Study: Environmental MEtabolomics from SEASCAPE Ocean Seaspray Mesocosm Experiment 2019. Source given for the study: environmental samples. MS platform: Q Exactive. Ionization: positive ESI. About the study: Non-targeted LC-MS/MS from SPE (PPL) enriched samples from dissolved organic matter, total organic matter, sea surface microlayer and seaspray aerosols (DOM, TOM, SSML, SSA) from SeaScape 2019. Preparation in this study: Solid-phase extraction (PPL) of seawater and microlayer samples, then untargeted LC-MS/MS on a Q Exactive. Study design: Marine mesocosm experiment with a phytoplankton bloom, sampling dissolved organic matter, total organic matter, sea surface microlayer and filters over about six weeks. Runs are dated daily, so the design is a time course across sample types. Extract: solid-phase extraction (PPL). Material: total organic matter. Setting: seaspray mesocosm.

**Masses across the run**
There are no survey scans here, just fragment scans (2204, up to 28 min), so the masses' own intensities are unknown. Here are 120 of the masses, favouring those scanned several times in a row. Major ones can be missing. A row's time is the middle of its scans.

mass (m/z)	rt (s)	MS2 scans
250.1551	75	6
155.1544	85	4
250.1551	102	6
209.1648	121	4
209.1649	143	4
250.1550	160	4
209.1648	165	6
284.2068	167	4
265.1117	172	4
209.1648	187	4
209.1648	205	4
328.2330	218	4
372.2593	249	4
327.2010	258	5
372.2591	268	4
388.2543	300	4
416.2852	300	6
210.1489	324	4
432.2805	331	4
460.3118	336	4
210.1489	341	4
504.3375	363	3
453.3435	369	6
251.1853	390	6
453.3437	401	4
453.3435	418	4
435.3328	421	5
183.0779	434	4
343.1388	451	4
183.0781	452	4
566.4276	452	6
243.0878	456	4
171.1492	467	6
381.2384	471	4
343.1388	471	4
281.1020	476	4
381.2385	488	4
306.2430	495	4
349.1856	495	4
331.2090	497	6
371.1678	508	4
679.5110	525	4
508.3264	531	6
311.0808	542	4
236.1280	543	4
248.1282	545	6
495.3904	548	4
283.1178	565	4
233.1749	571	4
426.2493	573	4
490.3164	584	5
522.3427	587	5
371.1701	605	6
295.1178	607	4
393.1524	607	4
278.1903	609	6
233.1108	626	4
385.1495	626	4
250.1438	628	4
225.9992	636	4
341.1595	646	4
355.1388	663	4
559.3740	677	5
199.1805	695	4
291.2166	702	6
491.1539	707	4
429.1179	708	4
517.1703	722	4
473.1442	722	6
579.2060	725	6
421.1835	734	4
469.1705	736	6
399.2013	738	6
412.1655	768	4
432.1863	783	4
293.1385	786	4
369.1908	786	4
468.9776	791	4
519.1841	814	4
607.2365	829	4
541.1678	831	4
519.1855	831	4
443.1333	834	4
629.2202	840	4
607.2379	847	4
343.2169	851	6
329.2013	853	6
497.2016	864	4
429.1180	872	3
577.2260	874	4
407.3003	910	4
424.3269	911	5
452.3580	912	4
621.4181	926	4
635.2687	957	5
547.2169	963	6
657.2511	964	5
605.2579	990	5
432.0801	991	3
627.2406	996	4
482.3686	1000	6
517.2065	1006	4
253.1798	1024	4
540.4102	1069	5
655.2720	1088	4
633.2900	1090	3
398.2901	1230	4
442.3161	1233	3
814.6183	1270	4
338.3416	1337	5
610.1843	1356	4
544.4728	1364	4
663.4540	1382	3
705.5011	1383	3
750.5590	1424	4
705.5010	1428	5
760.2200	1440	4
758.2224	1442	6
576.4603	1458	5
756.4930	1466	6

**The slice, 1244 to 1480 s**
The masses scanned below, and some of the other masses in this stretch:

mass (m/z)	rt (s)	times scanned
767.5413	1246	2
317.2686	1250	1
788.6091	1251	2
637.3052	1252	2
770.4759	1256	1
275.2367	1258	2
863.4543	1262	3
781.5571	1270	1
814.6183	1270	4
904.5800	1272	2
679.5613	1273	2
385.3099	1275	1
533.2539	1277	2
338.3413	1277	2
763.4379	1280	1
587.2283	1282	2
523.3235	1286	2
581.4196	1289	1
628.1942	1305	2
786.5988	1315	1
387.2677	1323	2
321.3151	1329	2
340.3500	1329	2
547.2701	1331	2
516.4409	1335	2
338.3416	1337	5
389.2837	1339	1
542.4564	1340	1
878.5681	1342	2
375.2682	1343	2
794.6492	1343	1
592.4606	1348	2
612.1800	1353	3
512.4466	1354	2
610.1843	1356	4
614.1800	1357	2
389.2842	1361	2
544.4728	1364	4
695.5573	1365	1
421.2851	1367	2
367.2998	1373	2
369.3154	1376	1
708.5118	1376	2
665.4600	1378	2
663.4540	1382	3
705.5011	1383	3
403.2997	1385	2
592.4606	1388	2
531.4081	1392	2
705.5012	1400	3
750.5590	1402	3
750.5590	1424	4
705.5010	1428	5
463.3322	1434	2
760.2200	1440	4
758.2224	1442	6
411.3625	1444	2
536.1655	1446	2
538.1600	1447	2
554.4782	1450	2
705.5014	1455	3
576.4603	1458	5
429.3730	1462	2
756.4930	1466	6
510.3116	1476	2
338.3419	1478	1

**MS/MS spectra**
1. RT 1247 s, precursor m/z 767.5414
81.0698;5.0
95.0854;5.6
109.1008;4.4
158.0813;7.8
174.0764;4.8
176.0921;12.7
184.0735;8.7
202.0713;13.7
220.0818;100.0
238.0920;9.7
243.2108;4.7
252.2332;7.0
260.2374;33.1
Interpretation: Low-mass fragments fit 158.0813 C7H12NO3+, 95.0854 C7H11+. Formula: undetermined. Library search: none.

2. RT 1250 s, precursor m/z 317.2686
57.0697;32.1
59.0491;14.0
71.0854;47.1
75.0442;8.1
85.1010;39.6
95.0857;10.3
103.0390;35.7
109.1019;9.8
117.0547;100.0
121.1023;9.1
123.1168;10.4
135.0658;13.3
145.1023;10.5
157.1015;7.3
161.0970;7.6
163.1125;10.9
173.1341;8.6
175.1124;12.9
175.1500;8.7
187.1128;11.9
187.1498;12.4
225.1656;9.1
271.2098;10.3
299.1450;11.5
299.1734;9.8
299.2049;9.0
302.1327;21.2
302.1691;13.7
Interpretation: Ion C18H37O4+, likely [M+H]+ of C18H36O4; structure open.
Fragment ions:
163.1125 C11H15O+
135.0658 C5H11O4+
123.1168 C9H15+
117.0547 C5H9O3+
109.1019 C8H13+
103.0390 C4H7O3+
95.0857 C7H11+
85.1010 C6H13+
75.0442 C3H7O2+
71.0854 C5H11+
59.0491 C3H7O+
57.0697 C4H9+

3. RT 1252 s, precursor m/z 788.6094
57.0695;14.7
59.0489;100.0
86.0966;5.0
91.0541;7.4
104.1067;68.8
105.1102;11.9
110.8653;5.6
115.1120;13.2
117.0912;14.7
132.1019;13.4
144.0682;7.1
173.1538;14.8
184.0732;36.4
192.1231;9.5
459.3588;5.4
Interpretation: Low-mass fragments fit 173.1538 C10H21O2+, 132.1019 C6H14NO2+, 117.0912 C6H13O2+, 115.1120 C7H15O+, 104.1067 C5H14NO+, 91.0541 C7H7+, 86.0966 C5H12N+, 59.0489 C3H7O+, 57.0695 C4H9+. Formula: undetermined. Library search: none.

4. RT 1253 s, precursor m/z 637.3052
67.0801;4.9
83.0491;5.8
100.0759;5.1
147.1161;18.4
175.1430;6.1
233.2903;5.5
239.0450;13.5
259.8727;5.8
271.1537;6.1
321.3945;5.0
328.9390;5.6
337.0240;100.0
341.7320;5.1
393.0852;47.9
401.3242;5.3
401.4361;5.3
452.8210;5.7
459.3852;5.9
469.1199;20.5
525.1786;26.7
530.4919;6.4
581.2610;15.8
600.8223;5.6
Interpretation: Ion C33H51O8P2+, likely [M+H]+ of C33H50O8P2; structure open.
Fragment ions:
525.1786 C25H35O8P2+
393.0852 C15H23O8P2+
337.0240 C11H15O8P2+
271.1537 C14H23O5+
239.0450 C4H17O7P2+
147.1161 C11H15+
83.0491 C5H7O+
Structure candidates for C33H50O8P2 [M+H]+, most likely first:
CC(C)(C)c1ccc(OP2(=O)OCC3(CO2)COP(=O)(Oc2ccc(C(C)(C)C)cc2C(C)(C)C)OC3)c(C(C)(C)C)c1 (48%)
none of these (52%)

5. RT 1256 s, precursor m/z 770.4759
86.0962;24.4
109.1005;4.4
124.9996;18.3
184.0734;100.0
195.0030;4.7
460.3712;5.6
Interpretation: Lipid: PC 36:10 (C44H68NO8P, [M+H]+).
Fragment ions:
184.0734 C5H15NO4P+
124.9996 C2H6O4P+
109.1005 C8H13+
86.0962 C5H12N+

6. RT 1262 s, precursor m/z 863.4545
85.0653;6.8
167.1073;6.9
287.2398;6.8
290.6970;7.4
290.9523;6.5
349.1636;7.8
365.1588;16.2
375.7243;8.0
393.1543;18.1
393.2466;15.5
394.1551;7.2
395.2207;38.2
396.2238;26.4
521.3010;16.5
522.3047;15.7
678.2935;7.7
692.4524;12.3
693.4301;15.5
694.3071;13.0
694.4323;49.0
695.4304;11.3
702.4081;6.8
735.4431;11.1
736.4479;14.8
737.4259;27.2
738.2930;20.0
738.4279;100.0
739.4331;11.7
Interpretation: Ion formula C47H68NaO13+; adduct and structure open. Another ion of the same compound would help confirm this.

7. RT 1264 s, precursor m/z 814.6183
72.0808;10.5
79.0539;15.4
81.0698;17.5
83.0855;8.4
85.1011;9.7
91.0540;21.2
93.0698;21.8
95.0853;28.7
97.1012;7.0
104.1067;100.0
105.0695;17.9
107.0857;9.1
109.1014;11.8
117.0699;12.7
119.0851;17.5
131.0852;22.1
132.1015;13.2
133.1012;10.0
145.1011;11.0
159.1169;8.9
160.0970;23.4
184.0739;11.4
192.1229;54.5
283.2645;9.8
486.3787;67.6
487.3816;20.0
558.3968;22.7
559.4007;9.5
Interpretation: Low-mass fragments fit 160.0970 C7H14NO3+, 159.1169 C12H15+, 145.1011 C11H13+, 133.1012 C10H13+, 132.1015 C6H14NO2+, 131.0852 C10H11+, 119.0851 C9H11+, 117.0699 C9H9+, 109.1014 C8H13+, 107.0857 C8H11+, 105.0695 C8H9+, 104.1067 C5H14NO+, 97.1012 C7H13+, 95.0853 C7H11+, 93.0698 C7H9+, 91.0540 C7H7+, 85.1011 C6H13+, 83.0855 C6H11+, 81.0698 C6H9+, 79.0539 C6H7+, 72.0808 C4H10N+. Formula: undetermined. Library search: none.

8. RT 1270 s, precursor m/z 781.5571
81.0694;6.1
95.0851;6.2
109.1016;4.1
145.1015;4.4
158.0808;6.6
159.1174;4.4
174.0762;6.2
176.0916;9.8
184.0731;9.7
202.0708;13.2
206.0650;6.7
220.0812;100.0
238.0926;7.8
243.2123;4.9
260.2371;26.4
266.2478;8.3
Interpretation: Low-mass fragments fit 174.0762 C7H12NO4+, 158.0808 C7H12NO3+, 95.0851 C7H11+, 81.0694 C6H9+. Formula: undetermined. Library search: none.

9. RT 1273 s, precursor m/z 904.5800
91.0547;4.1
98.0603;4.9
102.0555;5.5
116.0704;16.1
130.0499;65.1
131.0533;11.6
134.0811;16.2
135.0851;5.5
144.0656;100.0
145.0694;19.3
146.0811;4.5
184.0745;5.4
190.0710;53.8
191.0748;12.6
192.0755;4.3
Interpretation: Low-mass fragments fit 144.0656 C6H10NO3+, 134.0811 C5H12NO3+, 130.0499 C5H8NO3+, 116.0704 C5H10NO2+. Formula: undetermined. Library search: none.

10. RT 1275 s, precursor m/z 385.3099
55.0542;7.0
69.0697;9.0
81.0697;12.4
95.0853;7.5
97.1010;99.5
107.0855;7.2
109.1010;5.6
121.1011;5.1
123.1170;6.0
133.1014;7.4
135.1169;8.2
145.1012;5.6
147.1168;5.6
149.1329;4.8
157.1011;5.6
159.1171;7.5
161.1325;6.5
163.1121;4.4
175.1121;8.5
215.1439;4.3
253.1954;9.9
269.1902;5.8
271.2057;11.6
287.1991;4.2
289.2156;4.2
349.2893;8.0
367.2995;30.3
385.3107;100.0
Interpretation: Ion formula C26H41O2+; adduct and structure open. Likely class: Steroids and steroid derivatives.
Fragment ions:
385.3107 C26H41O2+ precursor
367.2995 C26H39O+
349.2893 C26H37+
289.2156 C19H29O2+
271.2057 C19H27O+
269.1902 C19H25O+
253.1954 C19H25+
215.1439 C15H19O+
175.1121 C12H15O+
163.1121 C11H15O+
161.1325 C12H17+
159.1171 C12H15+
157.1011 C12H13+
149.1329 C11H17+
147.1168 C11H15+
145.1012 C11H13+
135.1169 C10H15+
133.1014 C10H13+
123.1170 C9H15+
121.1011 C9H13+
109.1010 C8H13+
107.0855 C8H11+
97.1010 C7H13+
95.0853 C7H11+
81.0697 C6H9+
69.0697 C5H9+
55.0542 C4H7+

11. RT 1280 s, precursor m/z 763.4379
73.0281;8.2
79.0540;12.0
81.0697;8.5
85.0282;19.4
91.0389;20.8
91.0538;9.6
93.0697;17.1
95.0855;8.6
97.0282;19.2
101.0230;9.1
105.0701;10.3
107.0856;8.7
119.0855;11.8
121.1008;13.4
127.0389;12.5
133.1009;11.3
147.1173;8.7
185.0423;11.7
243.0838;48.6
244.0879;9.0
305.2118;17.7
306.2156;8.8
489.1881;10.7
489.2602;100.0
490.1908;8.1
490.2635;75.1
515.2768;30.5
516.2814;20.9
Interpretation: Low-mass fragments fit 147.1173 C11H15+, 133.1009 C10H13+, 127.0389 C6H7O3+, 121.1008 C9H13+, 119.0855 C9H11+, 107.0856 C8H11+, 105.0701 C8H9+, 101.0230 C4H5O3+, 97.0282 C5H5O2+, 95.0855 C7H11+, 93.0697 C7H9+, 91.0538 C7H7+, 91.0389 C3H7O3+, 85.0282 C4H5O2+, 81.0697 C6H9+, 79.0540 C6H7+, 73.0281 C3H5O2+. Formula: undetermined. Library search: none.

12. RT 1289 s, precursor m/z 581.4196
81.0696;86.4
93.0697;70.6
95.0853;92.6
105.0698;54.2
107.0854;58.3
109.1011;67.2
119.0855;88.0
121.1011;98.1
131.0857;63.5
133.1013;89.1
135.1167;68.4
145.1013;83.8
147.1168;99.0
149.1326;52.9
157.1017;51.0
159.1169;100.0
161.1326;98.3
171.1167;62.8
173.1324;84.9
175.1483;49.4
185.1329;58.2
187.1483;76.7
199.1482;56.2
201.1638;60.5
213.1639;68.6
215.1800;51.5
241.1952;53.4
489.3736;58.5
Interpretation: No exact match. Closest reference: Alisol F 24-acetate, CC(=O)OC(C1CC(C)C2=C3CC(O)C4C5(C)CCC(=O)C(C)(C)C5CCC4(C)C3(C)CC2O1)C(C)(C)O ([M+H-H2O]+ 513.3575), shifted by +68.0626 (+C5H8). Ion formula C37H57O5+. The link is tentative.
Fragment ions:
241.1952 C18H25+
215.1800 C16H23+
213.1639 C16H21+
201.1638 C15H21+
199.1482 C15H19+
187.1483 C14H19+
185.1329 C14H17+
175.1483 C13H19+
173.1324 C13H17+
171.1167 C13H15+
161.1326 C12H17+
159.1169 C12H15+
157.1017 C12H13+
149.1326 C11H17+
147.1168 C11H15+
145.1013 C11H13+
135.1167 C10H15+
133.1013 C10H13+
131.0857 C10H11+
121.1011 C9H13+
119.0855 C9H11+
109.1011 C8H13+
107.0854 C8H11+
105.0698 C8H9+
95.0853 C7H11+
93.0697 C7H9+
81.0696 C6H9+

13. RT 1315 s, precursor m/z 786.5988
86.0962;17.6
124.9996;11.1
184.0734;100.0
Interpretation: Level 3: PC 36:2 | C44H84NO8P | [M+H]+. Only the total of carbons and double bonds is known.
Fragment ions:
184.0734 C5H15NO4P+
124.9996 C2H6O4P+
86.0962 C5H12N+

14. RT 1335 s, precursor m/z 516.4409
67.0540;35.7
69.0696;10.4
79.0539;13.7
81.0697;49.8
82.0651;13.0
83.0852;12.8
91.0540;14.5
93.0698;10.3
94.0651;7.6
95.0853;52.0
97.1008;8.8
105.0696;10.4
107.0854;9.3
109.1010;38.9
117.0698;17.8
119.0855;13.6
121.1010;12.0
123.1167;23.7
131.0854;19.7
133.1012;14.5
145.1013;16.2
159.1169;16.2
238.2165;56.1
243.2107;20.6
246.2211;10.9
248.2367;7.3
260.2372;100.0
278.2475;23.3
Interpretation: Ion formula C33H58NO3+; adduct and structure open.
Fragment ions:
278.2475 C18H32NO+
260.2372 C18H30N+
248.2367 C17H30N+
246.2211 C17H28N+
243.2107 C18H27+
238.2165 C15H28NO+
159.1169 C12H15+
145.1013 C11H13+
133.1012 C10H13+
131.0854 C10H11+
123.1167 C9H15+
121.1010 C9H13+
119.0855 C9H11+
117.0698 C9H9+
109.1010 C8H13+
107.0854 C8H11+
105.0696 C8H9+
97.1008 C7H13+
95.0853 C7H11+
94.0651 C6H8N+
93.0698 C7H9+
91.0540 C7H7+
83.0852 C6H11+
82.0651 C5H8N+
81.0697 C6H9+
79.0539 C6H7+
69.0696 C5H9+
67.0540 C5H7+

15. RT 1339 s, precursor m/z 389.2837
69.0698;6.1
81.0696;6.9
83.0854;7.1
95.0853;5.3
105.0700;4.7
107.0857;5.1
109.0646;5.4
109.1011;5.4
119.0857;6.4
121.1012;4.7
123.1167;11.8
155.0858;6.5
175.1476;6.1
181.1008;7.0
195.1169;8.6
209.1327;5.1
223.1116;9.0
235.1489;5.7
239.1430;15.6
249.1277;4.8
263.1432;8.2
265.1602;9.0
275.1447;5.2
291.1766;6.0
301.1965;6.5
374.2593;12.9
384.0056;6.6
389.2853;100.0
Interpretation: Ion formula probably C28H37O+. Another ion of the same compound would help confirm this.
Fragment ions:
389.2853 C28H37O+ precursor
374.2593 C27H34O+•
263.1432 C19H19O+
249.1277 C18H17O+
239.1430 C17H19O+
235.1489 C18H19+
223.1116 C16H15O+
209.1327 C16H17+
195.1169 C15H15+
181.1008 C14H13+
175.1476 C13H19+
155.0858 C12H11+
123.1167 C9H15+
121.1012 C9H13+
119.0857 C9H11+
109.1011 C8H13+
109.0646 C7H9O+
107.0857 C8H11+
105.0700 C8H9+
95.0853 C7H11+
83.0854 C6H11+
81.0696 C6H9+
69.0698 C5H9+

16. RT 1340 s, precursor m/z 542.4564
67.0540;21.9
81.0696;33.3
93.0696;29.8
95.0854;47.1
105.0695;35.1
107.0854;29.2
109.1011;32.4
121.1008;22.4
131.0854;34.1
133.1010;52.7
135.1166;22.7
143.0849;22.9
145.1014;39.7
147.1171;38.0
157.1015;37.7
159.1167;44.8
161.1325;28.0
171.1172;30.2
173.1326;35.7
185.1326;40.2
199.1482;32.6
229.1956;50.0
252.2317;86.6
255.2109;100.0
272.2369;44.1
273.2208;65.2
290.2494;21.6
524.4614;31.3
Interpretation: Tentative formulas, best first: C35H60NO3+, score 0.90. If C35H60NO3+: peaks explained: 273.2208 C19H29O+, 272.2369 C19H30N+, 255.2109 C19H27+, 252.2317 C16H30NO+, 229.1956 C17H25+, 199.1482 C15H19+, 185.1326 C14H17+, 173.1326 C13H17+, 171.1172 C13H15+, 161.1325 C12H17+, 159.1167 C12H15+, 157.1015 C12H13+, 147.1171 C11H15+, 145.1014 C11H13+, 143.0849 C11H11+, 135.1166 C10H15+, 133.1010 C10H13+, 131.0854 C10H11+, 121.1008 C9H13+, 109.1011 C8H13+, 107.0854 C8H11+, 105.0695 C8H9+, 95.0854 C7H11+, 93.0696 C7H9+, 81.0696 C6H9+, 67.0540 C5H7+. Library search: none.

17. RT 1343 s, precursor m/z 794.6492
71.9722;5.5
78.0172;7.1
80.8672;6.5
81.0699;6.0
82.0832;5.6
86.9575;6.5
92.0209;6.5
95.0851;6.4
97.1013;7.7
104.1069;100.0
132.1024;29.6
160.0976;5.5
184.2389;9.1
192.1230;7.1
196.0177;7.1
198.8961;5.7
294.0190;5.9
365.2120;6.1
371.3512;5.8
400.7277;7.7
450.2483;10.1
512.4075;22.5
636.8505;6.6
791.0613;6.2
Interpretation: Ion C47H88NO8+, likely [M+H]+ of C47H87NO8; structure open. This scan alone may not settle the call.
Fragment ions:
371.3512 C23H47O3+
365.2120 C24H29O3+
192.1230 C8H18NO4+
160.0976 C7H14NO3+
132.1024 C6H14NO2+
104.1069 C5H14NO+
97.1013 C7H13+
95.0851 C7H11+
81.0699 C6H9+

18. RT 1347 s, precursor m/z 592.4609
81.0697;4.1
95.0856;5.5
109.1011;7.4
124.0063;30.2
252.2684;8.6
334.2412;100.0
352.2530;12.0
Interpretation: Ion C32H66NO6S+, likely [M+H]+ of C32H65NO6S; structure open. Likely class: Fatty Acyls.
Fragment ions:
334.2412 C17H36NO3S+
252.2684 C17H34N+
124.0063 C2H6NO3S+
109.1011 C8H13+
95.0856 C7H11+
81.0697 C6H9+
Structure candidates for C32H65NO6S [M+H]+, most likely first:
CC(C)CCCCCCCCCCCC(O)C(CS(=O)(=O)O)NC(=O)C(O)CCCCCCCCCCC(C)C (23%)
CCCCCCCCCCCCCCC(O)C(CS(=O)(=O)O)NC(=O)C(O)CCCCCCCCCCCCC (3%)
none of these (74%)

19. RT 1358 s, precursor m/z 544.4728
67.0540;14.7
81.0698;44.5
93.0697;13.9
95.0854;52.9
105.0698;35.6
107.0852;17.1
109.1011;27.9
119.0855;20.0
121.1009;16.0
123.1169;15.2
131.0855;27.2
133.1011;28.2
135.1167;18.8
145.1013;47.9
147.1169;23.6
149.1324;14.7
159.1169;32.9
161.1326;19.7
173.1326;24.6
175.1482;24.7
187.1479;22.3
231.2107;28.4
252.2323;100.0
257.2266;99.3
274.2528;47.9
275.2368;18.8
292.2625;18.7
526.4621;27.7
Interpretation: Ion formula C35H62NO3+; adduct and structure open.
Fragment ions:
526.4621 C35H60NO2+
292.2625 C19H34NO+
275.2368 C19H31O+
274.2528 C19H32N+
257.2266 C19H29+
252.2323 C16H30NO+
231.2107 C17H27+
187.1479 C14H19+
175.1482 C13H19+
173.1326 C13H17+
161.1326 C12H17+
159.1169 C12H15+
149.1324 C11H17+
147.1169 C11H15+
145.1013 C11H13+
135.1167 C10H15+
133.1011 C10H13+
131.0855 C10H11+
123.1169 C9H15+
121.1009 C9H13+
119.0855 C9H11+
109.1011 C8H13+
107.0852 C8H11+
105.0698 C8H9+
95.0854 C7H11+
93.0697 C7H9+
81.0698 C6H9+
67.0540 C5H7+

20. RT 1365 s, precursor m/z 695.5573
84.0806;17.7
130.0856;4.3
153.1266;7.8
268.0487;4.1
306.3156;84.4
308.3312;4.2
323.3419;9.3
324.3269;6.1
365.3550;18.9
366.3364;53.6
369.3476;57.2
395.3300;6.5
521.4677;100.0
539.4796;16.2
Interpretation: Tentative formulas, best first: C40H75N2O7+, score 0.60. If C40H75N2O7+: assigned ions: 539.4796 C32H63N2O4+, 521.4677 C32H61N2O3+, 369.3476 C22H45N2O2+, 366.3364 C23H44NO2+, 324.3269 C21H42NO+, 323.3419 C21H43N2+, 308.3312 C21H42N+, 306.3156 C21H40N+, 153.1266 C10H17O+, 130.0856 C6H12NO2+, 84.0806 C5H10N+. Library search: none.

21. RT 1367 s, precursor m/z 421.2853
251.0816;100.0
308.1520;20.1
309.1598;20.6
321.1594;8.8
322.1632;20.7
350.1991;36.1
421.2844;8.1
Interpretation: Ion C27H37N2O2+, likely [M+H]+ of C27H36N2O2; structure open.
Fragment ions:
421.2844 C27H37N2O2+ precursor
350.1991 C22H26N2O2+•
321.1594 C20H21N2O2+
309.1598 C19H21N2O2+
308.1520 C19H20N2O2+•
251.0816 C15H11N2O2+
Structure candidates for C27H36N2O2 [M+H]+, most likely first:
1-(2-ethylhexylamino)-4-(pentylamino)anthracene-9,10-dione, CCCCCNc1ccc(NCC(CC)CCCC)c2c1C(=O)c1ccccc1C2=O (10%)
CCCCCCCCNc1ccc(NCCCCC)c2c1C(=O)c1ccccc1C2=O (in silico) (9%)
CCCCC(CC)CNc1ccc(NCCC(C)C)c2c1C(=O)c1ccccc1C2=O (9%)
none of these (72%)

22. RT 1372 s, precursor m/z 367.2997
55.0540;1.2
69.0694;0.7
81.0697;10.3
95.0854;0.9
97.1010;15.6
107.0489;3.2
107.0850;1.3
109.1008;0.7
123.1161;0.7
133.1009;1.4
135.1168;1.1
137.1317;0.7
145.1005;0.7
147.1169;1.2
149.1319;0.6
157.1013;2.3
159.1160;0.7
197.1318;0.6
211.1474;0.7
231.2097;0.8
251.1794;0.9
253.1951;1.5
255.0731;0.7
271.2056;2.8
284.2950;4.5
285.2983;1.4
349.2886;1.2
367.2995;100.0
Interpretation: Ion formula C26H39O+; adduct and structure open.
Fragment ions:
367.2995 C26H39O+ precursor
349.2886 C26H37+
271.2056 C19H27O+
253.1951 C19H25+
251.1794 C19H23+
231.2097 C17H27+
211.1474 C16H19+
197.1318 C15H17+
159.1160 C12H15+
157.1013 C12H13+
149.1319 C11H17+
147.1169 C11H15+
145.1005 C11H13+
137.1317 C10H17+
135.1168 C10H15+
133.1009 C10H13+
123.1161 C9H15+
109.1008 C8H13+
107.0850 C8H11+
107.0489 C7H7O+
97.1010 C7H13+
95.0854 C7H11+
81.0697 C6H9+
69.0694 C5H9+
55.0540 C4H7+

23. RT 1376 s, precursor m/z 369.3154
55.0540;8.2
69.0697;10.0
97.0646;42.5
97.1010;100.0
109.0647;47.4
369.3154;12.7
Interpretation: Ion formula C26H41O+; adduct and structure open.
Fragment ions:
369.3154 C26H41O+ precursor
109.0647 C7H9O+
97.1010 C7H13+
97.0646 C6H9O+
69.0697 C5H9+
55.0540 C4H7+

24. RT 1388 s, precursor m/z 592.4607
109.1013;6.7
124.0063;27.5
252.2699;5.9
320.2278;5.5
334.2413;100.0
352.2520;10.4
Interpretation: Ion C32H66NO6S+, likely [M+H]+ of C32H65NO6S; structure open.
Fragment ions:
352.2520 C17H38NO4S+
334.2413 C17H36NO3S+
124.0063 C2H6NO3S+
109.1013 C8H13+
Structure candidates for C32H65NO6S [M+H]+, most likely first:
CC(C)CCCCCCCCCCCC(O)C(CS(=O)(=O)O)NC(=O)C(O)CCCCCCCCCCC(C)C (23%)
CCCCCCCCCCCCCCC(O)C(CS(=O)(=O)O)NC(=O)C(O)CCCCCCCCCCCCC (3%)
none of these (74%)

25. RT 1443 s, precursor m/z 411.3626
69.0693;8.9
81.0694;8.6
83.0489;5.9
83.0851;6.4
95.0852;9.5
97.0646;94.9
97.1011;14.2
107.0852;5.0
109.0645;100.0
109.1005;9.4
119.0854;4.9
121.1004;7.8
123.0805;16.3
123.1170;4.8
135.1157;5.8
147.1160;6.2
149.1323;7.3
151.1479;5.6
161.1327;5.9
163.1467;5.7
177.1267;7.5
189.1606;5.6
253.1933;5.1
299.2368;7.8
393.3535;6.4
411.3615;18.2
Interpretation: Ion C29H47O+, likely [M+H]+ of C29H46O; structure open.
Fragment ions:
411.3615 C29H47O+ precursor
299.2368 C21H31O+
177.1267 C12H17O+
161.1327 C12H17+
151.1479 C11H19+
149.1323 C11H17+
147.1160 C11H15+
123.1170 C9H15+
123.0805 C8H11O+
121.1004 C9H13+
119.0854 C9H11+
109.1005 C8H13+
109.0645 C7H9O+
107.0852 C8H11+
97.1011 C7H13+
97.0646 C6H9O+
95.0852 C7H11+
83.0851 C6H11+
83.0489 C5H7O+
81.0694 C6H9+
69.0693 C5H9+
Structure candidates for C29H46O [M+H]+, most likely first:
Stigmasta-4,22-dien-3-one, CCC(C=CC(C)C1CCC2C3CCC4=CC(=O)CCC4(C)C3CCC12C)C(C)C (21%)
C=C(CCC(C)C1CCC2C3CCC4=CC(=O)CCC4(C)C3CCC12C)C(C)CC (3%)
none of these (76%)

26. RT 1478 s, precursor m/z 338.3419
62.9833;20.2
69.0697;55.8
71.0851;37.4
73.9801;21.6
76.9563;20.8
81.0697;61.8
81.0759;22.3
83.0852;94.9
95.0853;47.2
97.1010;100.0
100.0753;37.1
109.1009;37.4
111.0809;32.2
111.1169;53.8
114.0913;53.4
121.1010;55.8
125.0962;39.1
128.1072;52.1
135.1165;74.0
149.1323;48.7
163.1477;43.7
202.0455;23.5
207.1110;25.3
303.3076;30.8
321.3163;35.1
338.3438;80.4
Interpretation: Ion C22H44NO+, likely [M+H]+ of C22H43NO; structure open.
Fragment ions:
338.3438 C22H44NO+ precursor
163.1477 C12H19+
149.1323 C11H17+
135.1165 C10H15+
128.1072 C7H14NO+
125.0962 C8H13O+
121.1010 C9H13+
114.0913 C6H12NO+
111.1169 C8H15+
111.0809 C7H11O+
109.1009 C8H13+
100.0753 C5H10NO+
97.1010 C7H13+
95.0853 C7H11+
83.0852 C6H11+
81.0697 C6H9+
71.0851 C5H11+
69.0697 C5H9+

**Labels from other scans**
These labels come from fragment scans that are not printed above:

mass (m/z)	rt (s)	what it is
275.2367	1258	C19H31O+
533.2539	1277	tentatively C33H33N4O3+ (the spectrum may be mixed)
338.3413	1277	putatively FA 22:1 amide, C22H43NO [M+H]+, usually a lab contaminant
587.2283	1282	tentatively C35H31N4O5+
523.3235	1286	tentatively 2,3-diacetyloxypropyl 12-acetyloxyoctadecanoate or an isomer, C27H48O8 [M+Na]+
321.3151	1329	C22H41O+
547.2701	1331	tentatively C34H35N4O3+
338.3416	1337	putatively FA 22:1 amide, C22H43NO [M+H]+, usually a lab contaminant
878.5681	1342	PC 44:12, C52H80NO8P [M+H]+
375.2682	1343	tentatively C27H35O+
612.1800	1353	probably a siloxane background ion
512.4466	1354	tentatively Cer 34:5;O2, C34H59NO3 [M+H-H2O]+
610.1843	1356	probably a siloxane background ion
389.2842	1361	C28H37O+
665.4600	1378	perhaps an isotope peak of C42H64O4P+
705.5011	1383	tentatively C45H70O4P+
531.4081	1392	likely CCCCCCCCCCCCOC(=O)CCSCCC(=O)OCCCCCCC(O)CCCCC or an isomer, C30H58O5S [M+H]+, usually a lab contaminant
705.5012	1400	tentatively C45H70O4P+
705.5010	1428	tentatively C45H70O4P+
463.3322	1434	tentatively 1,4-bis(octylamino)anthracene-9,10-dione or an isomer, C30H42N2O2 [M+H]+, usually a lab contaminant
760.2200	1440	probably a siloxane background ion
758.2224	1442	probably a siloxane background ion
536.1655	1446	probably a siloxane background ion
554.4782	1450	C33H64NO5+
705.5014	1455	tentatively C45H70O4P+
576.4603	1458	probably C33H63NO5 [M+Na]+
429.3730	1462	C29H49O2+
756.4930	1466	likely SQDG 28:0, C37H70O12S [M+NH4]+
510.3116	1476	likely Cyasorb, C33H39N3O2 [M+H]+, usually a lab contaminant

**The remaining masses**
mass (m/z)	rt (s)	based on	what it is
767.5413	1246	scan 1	no label
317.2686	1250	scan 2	probably C18H36O4 [M+H]+
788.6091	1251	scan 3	no label
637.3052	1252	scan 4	probably C33H50O8P2 [M+H]+
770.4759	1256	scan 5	PC 36:10, C44H68NO8P [M+H]+
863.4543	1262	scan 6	probably C47H68NaO13+
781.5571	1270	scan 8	no label
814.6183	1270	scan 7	no label
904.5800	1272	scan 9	no label
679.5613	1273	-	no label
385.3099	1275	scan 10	C26H41O2+
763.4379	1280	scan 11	no label
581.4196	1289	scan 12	C37H57O5+
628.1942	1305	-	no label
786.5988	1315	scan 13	PC 36:2, C44H84NO8P [M+H]+
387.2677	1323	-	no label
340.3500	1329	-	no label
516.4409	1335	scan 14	C33H58NO3+
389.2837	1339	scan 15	tentatively C28H37O+
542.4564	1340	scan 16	no label
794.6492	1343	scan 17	probably C47H87NO8 [M+H]+
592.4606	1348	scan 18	probably C32H65NO6S [M+H]+
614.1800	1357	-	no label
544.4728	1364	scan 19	C35H62NO3+
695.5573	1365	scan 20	no label
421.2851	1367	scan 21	probably C27H36N2O2 [M+H]+
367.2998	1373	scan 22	C26H39O+
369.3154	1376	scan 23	C26H41O+
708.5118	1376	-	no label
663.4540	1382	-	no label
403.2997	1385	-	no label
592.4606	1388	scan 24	probably C32H65NO6S [M+H]+
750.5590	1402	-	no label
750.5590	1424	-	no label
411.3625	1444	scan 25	probably C29H46O [M+H]+
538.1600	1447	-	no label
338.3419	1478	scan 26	probably C22H43NO [M+H]+